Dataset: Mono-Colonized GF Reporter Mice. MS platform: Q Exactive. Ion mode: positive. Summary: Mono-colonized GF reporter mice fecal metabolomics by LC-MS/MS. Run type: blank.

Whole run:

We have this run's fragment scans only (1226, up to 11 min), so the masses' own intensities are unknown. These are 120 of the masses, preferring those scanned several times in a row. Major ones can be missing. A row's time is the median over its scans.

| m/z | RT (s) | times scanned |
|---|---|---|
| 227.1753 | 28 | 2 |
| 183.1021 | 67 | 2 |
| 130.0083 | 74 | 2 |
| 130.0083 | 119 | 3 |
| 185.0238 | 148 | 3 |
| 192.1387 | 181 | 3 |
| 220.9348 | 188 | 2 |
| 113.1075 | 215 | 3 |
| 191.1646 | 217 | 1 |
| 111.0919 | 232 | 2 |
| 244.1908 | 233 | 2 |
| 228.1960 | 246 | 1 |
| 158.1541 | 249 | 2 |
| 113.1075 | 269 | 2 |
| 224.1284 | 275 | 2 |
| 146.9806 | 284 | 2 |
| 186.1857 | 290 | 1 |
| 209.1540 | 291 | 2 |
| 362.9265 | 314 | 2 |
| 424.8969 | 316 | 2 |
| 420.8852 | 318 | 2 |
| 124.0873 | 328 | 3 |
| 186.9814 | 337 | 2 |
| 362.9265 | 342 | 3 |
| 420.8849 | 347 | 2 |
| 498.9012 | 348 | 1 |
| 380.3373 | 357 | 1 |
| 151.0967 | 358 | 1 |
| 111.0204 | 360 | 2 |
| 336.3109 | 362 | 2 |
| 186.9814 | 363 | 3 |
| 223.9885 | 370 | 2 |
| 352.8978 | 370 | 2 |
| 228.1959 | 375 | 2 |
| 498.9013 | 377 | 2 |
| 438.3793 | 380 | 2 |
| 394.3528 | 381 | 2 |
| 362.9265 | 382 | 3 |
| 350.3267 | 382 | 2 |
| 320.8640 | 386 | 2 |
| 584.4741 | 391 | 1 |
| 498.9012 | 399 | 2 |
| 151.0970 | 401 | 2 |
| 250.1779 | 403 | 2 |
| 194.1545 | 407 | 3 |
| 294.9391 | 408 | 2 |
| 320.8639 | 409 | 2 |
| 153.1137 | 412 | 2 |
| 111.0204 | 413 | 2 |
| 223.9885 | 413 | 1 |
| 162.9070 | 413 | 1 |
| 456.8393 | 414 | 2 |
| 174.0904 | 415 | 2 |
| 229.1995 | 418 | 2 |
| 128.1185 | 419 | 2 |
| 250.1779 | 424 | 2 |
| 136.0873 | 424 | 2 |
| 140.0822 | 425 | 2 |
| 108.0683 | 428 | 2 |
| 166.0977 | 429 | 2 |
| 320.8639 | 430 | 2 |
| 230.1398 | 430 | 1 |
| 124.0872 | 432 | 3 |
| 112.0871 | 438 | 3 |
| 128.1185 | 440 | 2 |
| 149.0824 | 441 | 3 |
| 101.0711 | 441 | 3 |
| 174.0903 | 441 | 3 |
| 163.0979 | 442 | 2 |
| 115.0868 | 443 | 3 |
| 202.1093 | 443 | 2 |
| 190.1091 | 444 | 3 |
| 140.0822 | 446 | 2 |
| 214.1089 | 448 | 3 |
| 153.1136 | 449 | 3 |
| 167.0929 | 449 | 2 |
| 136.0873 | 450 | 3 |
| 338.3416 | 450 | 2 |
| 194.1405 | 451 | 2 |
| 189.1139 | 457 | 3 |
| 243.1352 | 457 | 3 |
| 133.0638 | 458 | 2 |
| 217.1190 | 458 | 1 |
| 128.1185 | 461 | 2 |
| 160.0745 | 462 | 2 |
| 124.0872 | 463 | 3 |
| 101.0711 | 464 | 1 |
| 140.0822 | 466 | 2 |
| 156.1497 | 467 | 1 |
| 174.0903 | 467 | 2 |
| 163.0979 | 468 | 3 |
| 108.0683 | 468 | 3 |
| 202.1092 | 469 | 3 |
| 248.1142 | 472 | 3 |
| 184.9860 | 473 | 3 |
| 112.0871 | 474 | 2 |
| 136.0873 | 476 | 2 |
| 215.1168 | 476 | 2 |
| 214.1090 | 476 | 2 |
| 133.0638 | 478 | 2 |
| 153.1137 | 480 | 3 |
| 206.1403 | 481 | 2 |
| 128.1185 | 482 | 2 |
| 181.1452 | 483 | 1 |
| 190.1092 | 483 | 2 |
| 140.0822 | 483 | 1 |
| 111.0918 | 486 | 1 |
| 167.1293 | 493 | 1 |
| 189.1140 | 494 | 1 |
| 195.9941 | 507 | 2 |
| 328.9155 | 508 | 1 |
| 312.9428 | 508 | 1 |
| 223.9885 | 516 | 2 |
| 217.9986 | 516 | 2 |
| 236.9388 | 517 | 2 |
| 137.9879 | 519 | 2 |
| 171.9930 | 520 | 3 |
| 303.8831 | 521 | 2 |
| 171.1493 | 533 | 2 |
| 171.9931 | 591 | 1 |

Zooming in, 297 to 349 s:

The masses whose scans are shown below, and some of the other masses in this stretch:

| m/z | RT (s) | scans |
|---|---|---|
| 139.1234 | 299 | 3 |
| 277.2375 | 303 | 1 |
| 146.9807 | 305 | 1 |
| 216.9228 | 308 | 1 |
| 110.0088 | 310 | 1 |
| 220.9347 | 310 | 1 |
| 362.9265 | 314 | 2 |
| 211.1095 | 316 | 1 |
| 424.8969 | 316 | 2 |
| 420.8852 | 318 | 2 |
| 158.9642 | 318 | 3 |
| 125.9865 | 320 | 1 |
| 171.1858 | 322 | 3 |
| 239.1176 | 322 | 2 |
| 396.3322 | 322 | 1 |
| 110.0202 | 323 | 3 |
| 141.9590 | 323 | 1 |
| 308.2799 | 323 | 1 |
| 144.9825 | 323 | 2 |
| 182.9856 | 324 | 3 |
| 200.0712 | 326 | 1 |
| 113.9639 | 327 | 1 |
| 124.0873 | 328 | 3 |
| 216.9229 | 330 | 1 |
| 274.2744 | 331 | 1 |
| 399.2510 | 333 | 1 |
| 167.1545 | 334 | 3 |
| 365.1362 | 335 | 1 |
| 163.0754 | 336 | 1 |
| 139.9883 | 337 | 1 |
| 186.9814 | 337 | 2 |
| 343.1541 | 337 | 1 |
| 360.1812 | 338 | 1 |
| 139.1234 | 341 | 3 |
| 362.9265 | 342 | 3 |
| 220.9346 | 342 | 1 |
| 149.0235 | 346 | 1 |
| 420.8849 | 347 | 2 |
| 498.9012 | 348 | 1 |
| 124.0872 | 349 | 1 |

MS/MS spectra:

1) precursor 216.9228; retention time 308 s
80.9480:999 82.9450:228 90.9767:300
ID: Likely salt cluster ion: C2O2ClF3Na3+. Confidence 0.97.

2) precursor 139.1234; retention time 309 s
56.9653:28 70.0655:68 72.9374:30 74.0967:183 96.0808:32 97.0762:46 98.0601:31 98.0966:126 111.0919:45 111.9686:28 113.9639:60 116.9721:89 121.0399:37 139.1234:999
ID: Ion formula probably C8H15N2+. This spectrum alone may not be enough to confirm it. Confidence 0.73.
Assigned peaks: 139.1234 precursor | 111.0919 C6H11N2+ loss of C2H4 | 98.0966 C6H12N+ loss of C2H3N | 97.0762 C5H9N2+ loss of C3H6 | 96.0808 C6H10N+ loss of C2H5N | 74.0967 C4H12N+ loss of C4H3N | 70.0655 C4H8N+ loss of C4H7N

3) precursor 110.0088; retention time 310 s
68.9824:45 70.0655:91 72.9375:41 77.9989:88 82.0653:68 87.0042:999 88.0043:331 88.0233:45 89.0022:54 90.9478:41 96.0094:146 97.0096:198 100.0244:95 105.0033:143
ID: Likely magnesium adduct ion: MgC3H4NO2+. Confidence 0.94.

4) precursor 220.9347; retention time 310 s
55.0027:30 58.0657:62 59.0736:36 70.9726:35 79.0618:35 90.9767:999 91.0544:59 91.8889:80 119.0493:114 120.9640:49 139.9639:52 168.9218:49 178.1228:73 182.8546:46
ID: Likely inorganic or metal-containing ion. Confidence 0.80.

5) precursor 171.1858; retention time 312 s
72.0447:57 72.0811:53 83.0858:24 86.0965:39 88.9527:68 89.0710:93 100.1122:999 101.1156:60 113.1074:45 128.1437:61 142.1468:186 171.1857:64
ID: Likely formula C10H22N2 ([M+H]+, ion C10H23N2+). Confidence 0.88.
Assigned peaks: 171.1857 precursor | 128.1437 C8H18N+ loss of C2H5N | 113.1074 C6H13N2+ loss of C4H10 | 100.1122 C6H14N+ loss of C4H9N | 72.0811 C4H10N+ loss of C6H13N
Ranked candidates for C10H22N2 [M+H]+: N,N,N',N'-tetraethylethene-1,2-diamine, CCN(C=CN(CC)CC)CC: 0.17 | something else: 0.83

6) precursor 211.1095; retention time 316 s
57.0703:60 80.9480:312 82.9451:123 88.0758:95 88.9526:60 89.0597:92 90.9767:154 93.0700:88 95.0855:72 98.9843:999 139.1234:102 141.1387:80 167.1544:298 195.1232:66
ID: Tentatively Di-n-butyl phosphate, CCCCOP(=O)(O)OCCCC or a related isomer (C8H19O4P, [M+H]+). Confidence 0.65.
Assigned peaks: 98.9843 H4O4P+ | 95.0855 C7H11+ | 93.0700 C7H9+ | 57.0703 C4H9+
Ranked candidates for C8H19O4P [M+H]+: Di-n-butyl phosphate, CCCCOP(=O)(O)OCCCC: 0.40 | 2-Ethylhexyl dihydrogen phosphate, CCCCC(CC)COP(=O)(O)O: 0.08 | Octyl dihydrogen phosphate, CCCCCCCCOP(=O)(O)O: 0.06 | something else: 0.46

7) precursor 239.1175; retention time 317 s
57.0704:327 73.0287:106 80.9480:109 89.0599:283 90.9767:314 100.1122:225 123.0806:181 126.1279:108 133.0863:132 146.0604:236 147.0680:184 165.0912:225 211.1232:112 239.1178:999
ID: Ion formula probably C15H15N2O+. This spectrum alone may not be enough to confirm it.

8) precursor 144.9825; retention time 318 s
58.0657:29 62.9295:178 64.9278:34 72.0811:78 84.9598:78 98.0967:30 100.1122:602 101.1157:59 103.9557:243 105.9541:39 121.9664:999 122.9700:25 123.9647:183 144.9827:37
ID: Likely inorganic or metal-containing ion. Confidence 0.80.

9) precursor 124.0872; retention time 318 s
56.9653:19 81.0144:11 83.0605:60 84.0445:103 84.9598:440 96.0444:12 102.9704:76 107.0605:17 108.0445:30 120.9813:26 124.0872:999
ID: Ion formula probably C6H10N3+. This spectrum alone may not be enough to confirm it.

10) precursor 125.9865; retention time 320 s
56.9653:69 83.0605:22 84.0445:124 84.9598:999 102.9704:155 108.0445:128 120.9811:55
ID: Likely calcium adduct ion: CaC3H4NO2+. Confidence 0.65.

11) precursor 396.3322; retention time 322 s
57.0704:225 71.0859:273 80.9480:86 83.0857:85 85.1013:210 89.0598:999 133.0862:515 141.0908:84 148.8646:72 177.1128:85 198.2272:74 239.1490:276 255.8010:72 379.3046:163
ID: Tentatively 2-[2-[2-[2-(2-decoxyethoxy)ethoxy]ethoxy]ethoxy]ethanol, CCCCCCCCCCOCCOCCOCCOCCOCCO or a related isomer (C20H42O6, [M+NH4]+). Confidence 0.50.
Assigned peaks: 379.3046 C20H43O6+ loss of NH3 | 239.1490 C10H23O6+ | 177.1128 C8H17O4+ | 141.0908 C8H13O2+ | 133.0862 C6H13O3+ | 89.0598 C4H9O2+ | 85.1013 C6H13+ | 83.0857 C6H11+ | 71.0859 C5H11+ | 57.0704 C4H9+

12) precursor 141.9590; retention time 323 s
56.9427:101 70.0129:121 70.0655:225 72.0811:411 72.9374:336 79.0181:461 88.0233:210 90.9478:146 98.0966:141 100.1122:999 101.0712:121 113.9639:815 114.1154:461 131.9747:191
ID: Precursor loses CO to 113.9639. No formula scored well. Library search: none.

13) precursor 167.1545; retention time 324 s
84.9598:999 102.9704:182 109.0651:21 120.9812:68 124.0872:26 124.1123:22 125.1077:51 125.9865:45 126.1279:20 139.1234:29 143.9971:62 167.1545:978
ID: Ion formula probably C10H19N2+. This spectrum alone may not be enough to confirm it. Some main peaks are unassigned, so the spectrum may be mixed.

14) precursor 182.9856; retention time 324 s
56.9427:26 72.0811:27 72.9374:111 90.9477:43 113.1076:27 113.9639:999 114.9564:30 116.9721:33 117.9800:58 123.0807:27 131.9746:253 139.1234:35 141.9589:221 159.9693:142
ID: Likely inorganic or metal-containing ion. Confidence 0.80.

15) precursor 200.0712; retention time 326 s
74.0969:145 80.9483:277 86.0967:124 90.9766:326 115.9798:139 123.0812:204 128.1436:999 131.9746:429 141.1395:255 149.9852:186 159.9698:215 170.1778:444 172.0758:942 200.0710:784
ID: Precursor loses CO to 172.0758. Small ions: 123.0812 C8H11O+. No formula scored well. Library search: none.

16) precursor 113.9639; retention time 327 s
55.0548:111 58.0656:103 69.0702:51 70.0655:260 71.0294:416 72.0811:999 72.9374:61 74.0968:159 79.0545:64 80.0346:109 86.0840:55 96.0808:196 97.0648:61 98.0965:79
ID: No formula scored well. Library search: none.

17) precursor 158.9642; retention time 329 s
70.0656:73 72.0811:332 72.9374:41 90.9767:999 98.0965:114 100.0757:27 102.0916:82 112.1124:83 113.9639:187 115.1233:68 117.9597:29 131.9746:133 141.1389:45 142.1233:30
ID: No formula scored well. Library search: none.

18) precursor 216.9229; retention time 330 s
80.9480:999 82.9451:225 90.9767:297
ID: Likely salt cluster ion: C2O2ClF3Na3+. Confidence 0.97.

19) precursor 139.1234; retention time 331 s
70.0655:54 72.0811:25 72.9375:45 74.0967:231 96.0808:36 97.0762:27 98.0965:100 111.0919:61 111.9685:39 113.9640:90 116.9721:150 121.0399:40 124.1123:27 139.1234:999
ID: Ion formula probably C8H15N2+. This spectrum alone may not be enough to confirm it. Confidence 0.73.
Assigned peaks: 139.1234 precursor | 111.0919 C6H11N2+ loss of C2H4 | 98.0965 C6H12N+ loss of C2H3N | 97.0762 C5H9N2+ loss of C3H6 | 96.0808 C6H10N+ loss of C2H5N | 74.0967 C4H12N+ loss of C4H3N | 72.0811 C4H10N+ loss of C4H5N | 70.0655 C4H8N+ loss of C4H7N

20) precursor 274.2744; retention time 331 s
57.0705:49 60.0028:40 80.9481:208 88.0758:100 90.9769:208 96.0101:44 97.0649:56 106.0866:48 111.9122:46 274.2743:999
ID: Ion formula C16H36NO2+; adduct and structure open.

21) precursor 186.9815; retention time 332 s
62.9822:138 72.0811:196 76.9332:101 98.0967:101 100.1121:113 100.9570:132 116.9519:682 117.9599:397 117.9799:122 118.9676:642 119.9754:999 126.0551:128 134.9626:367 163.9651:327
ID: Likely inorganic or metal-containing ion. Confidence 0.80.

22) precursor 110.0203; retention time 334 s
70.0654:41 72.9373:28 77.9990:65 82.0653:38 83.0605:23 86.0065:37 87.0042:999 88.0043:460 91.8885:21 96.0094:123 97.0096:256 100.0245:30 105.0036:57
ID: Likely inorganic or metal-containing ion. Confidence 0.91.

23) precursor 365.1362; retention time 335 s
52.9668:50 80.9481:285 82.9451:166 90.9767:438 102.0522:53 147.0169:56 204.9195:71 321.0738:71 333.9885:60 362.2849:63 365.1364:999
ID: Ion formula probably C20H22NaO5+. A better scan would help confirm this.

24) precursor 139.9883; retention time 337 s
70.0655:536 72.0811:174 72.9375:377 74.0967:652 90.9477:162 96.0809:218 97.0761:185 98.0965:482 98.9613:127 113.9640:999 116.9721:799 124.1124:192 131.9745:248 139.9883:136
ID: No formula scored well. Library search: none.

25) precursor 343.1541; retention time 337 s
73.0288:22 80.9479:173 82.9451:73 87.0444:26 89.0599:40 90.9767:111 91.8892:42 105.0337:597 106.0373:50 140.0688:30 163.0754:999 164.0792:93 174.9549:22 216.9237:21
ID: Tentatively Di(propylene glycol) dibenzoate, CC(COCC(C)OC(=O)c1ccccc1)OC(=O)c1ccccc1 or a related isomer (C20H22O5, [M+H]+). A better scan would help confirm this. Confidence 0.68.
Assigned peaks: 163.0754 C10H11O2+ | 105.0337 C7H5O+
Ranked candidates for C20H22O5 [M+H]+: Di(propylene glycol) dibenzoate, CC(COCC(C)OC(=O)c1ccccc1)OC(=O)c1ccccc1: 0.39 | 2-(2-benzoyloxypropoxy)propyl benzoate, CC(COC(=O)c1ccccc1)OCC(C)OC(=O)c1ccccc1: 0.16 | 3-(3-benzoyloxypropoxy)propyl benzoate, O=C(OCCCOCCCOC(=O)c1ccccc1)c1ccccc1: 0.11 | 2-(1-benzoyloxypropan-2-yloxy)propyl benzoate, CC(COC(=O)c1ccccc1)OC(C)COC(=O)c1ccccc1: 0.05 | 1-(1-benzoyloxypropoxy)propyl benzoate, CCC(OC(=O)c1ccccc1)OC(CC)OC(=O)c1ccccc1: 0.04 | something else: 0.25

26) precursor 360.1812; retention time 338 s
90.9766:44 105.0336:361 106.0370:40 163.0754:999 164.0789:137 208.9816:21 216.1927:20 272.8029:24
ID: Elutes with scan 25, and the two masses fit one molecule, C20H22O5, as [M+H]+ there and [M+NH4]+ here. The ion is then C20H26NO5+.
Assigned peaks: 163.0754 C10H11O2+ | 105.0336 C7H5O+

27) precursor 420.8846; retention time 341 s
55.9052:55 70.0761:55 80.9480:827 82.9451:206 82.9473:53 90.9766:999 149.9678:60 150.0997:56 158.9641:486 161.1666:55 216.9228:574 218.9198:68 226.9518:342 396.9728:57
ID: Likely inorganic or metal-containing ion. Confidence 0.80.

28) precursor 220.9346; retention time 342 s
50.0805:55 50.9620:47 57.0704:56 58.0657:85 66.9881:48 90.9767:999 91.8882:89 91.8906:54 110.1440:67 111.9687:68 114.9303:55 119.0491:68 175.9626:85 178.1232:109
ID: Likely inorganic or metal-containing ion. A better scan would help confirm this. Confidence 0.78.

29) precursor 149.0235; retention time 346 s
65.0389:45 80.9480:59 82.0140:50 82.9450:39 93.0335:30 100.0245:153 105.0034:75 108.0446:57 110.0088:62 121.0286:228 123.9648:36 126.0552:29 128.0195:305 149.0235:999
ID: Ion formula C8H5O3+; adduct and structure open. A better scan would help confirm this.

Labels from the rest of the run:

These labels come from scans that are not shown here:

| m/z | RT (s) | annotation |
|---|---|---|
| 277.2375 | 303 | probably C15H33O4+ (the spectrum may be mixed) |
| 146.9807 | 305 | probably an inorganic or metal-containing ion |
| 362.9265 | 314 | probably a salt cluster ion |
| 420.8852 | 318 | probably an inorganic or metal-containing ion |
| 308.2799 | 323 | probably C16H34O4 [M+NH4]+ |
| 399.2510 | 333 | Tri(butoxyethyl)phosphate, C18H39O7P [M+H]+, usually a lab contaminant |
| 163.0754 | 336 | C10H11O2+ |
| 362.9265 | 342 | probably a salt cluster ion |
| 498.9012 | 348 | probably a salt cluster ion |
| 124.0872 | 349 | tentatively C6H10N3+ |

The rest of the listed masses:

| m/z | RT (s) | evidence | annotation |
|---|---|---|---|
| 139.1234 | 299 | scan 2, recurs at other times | tentatively C8H15N2+ (perhaps background, or a peak's tail) |
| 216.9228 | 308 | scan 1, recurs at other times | probably a salt cluster ion (perhaps background, or a peak's tail) |
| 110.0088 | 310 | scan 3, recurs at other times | probably a magnesium adduct ion (perhaps background, or a peak's tail) |
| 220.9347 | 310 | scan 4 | probably an inorganic or metal-containing ion |
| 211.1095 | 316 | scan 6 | tentatively Di-n-butyl phosphate or an isomer, C8H19O4P [M+H]+, usually a lab contaminant |
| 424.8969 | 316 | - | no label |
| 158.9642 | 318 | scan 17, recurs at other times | no label (perhaps background, or a peak's tail) |
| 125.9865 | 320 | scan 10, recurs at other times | probably a calcium adduct ion (perhaps background, or a peak's tail) |
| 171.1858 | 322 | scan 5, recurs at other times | probably C10H22N2 [M+H]+ (perhaps background, or a peak's tail) |
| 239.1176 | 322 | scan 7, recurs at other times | tentatively C15H15N2O+ (perhaps background, or a peak's tail) |
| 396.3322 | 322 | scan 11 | tentatively 2-[2-[2-[2-(2-decoxyethoxy)ethoxy]ethoxy]ethoxy]ethanol or an isomer, C20H42O6 [M+NH4]+, usually a lab contaminant |
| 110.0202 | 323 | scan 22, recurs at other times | probably an inorganic or metal-containing ion (perhaps background, or a peak's tail) |
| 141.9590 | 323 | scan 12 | no label |
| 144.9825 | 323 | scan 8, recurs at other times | probably an inorganic or metal-containing ion (perhaps background, or a peak's tail) |
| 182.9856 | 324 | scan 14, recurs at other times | probably an inorganic or metal-containing ion (perhaps background, or a peak's tail) |
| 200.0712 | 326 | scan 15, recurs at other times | no label (perhaps background, or a peak's tail) |
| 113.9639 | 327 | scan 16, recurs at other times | no label (perhaps background, or a peak's tail) |
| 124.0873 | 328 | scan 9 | tentatively C6H10N3+ |
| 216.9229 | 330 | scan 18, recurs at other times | probably a salt cluster ion (perhaps background, or a peak's tail) |
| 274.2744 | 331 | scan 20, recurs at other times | probably C16H36NO2+ (perhaps background, or a peak's tail) |
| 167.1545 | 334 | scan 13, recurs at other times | tentatively C10H19N2+ (the spectrum may be mixed) (perhaps background, or a peak's tail) |
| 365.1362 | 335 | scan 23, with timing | probably [M+Na]+ of the molecule that gives 343.1541 (tentatively Di(propylene glycol) dibenzoate or an isomer), usually a lab contaminant |
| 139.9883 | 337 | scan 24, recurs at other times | no label (perhaps background, or a peak's tail) |
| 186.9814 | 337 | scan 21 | probably an inorganic or metal-containing ion |
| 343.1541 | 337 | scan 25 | tentatively Di(propylene glycol) dibenzoate or an isomer, C20H22O5 [M+H]+, usually a lab contaminant |
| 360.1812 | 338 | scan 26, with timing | probably [M+NH4]+ of the molecule that gives 343.1541 (tentatively Di(propylene glycol) dibenzoate or an isomer), usually a lab contaminant |
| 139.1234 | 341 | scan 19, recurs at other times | tentatively C8H15N2+ (perhaps background, or a peak's tail) |
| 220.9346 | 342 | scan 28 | probably an inorganic or metal-containing ion |
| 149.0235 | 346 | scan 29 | probably C8H5O3+ |
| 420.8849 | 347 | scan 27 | probably an inorganic or metal-containing ion |

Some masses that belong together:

- At 337 s, 3 masses probably come from one molecule, tentatively Di(propylene glycol) dibenzoate or an isomer (C20H22O5), usually a lab contaminant: 343.1541 [M+H]+, 365.1362 [M+Na]+ and 360.1812 [M+NH4]+.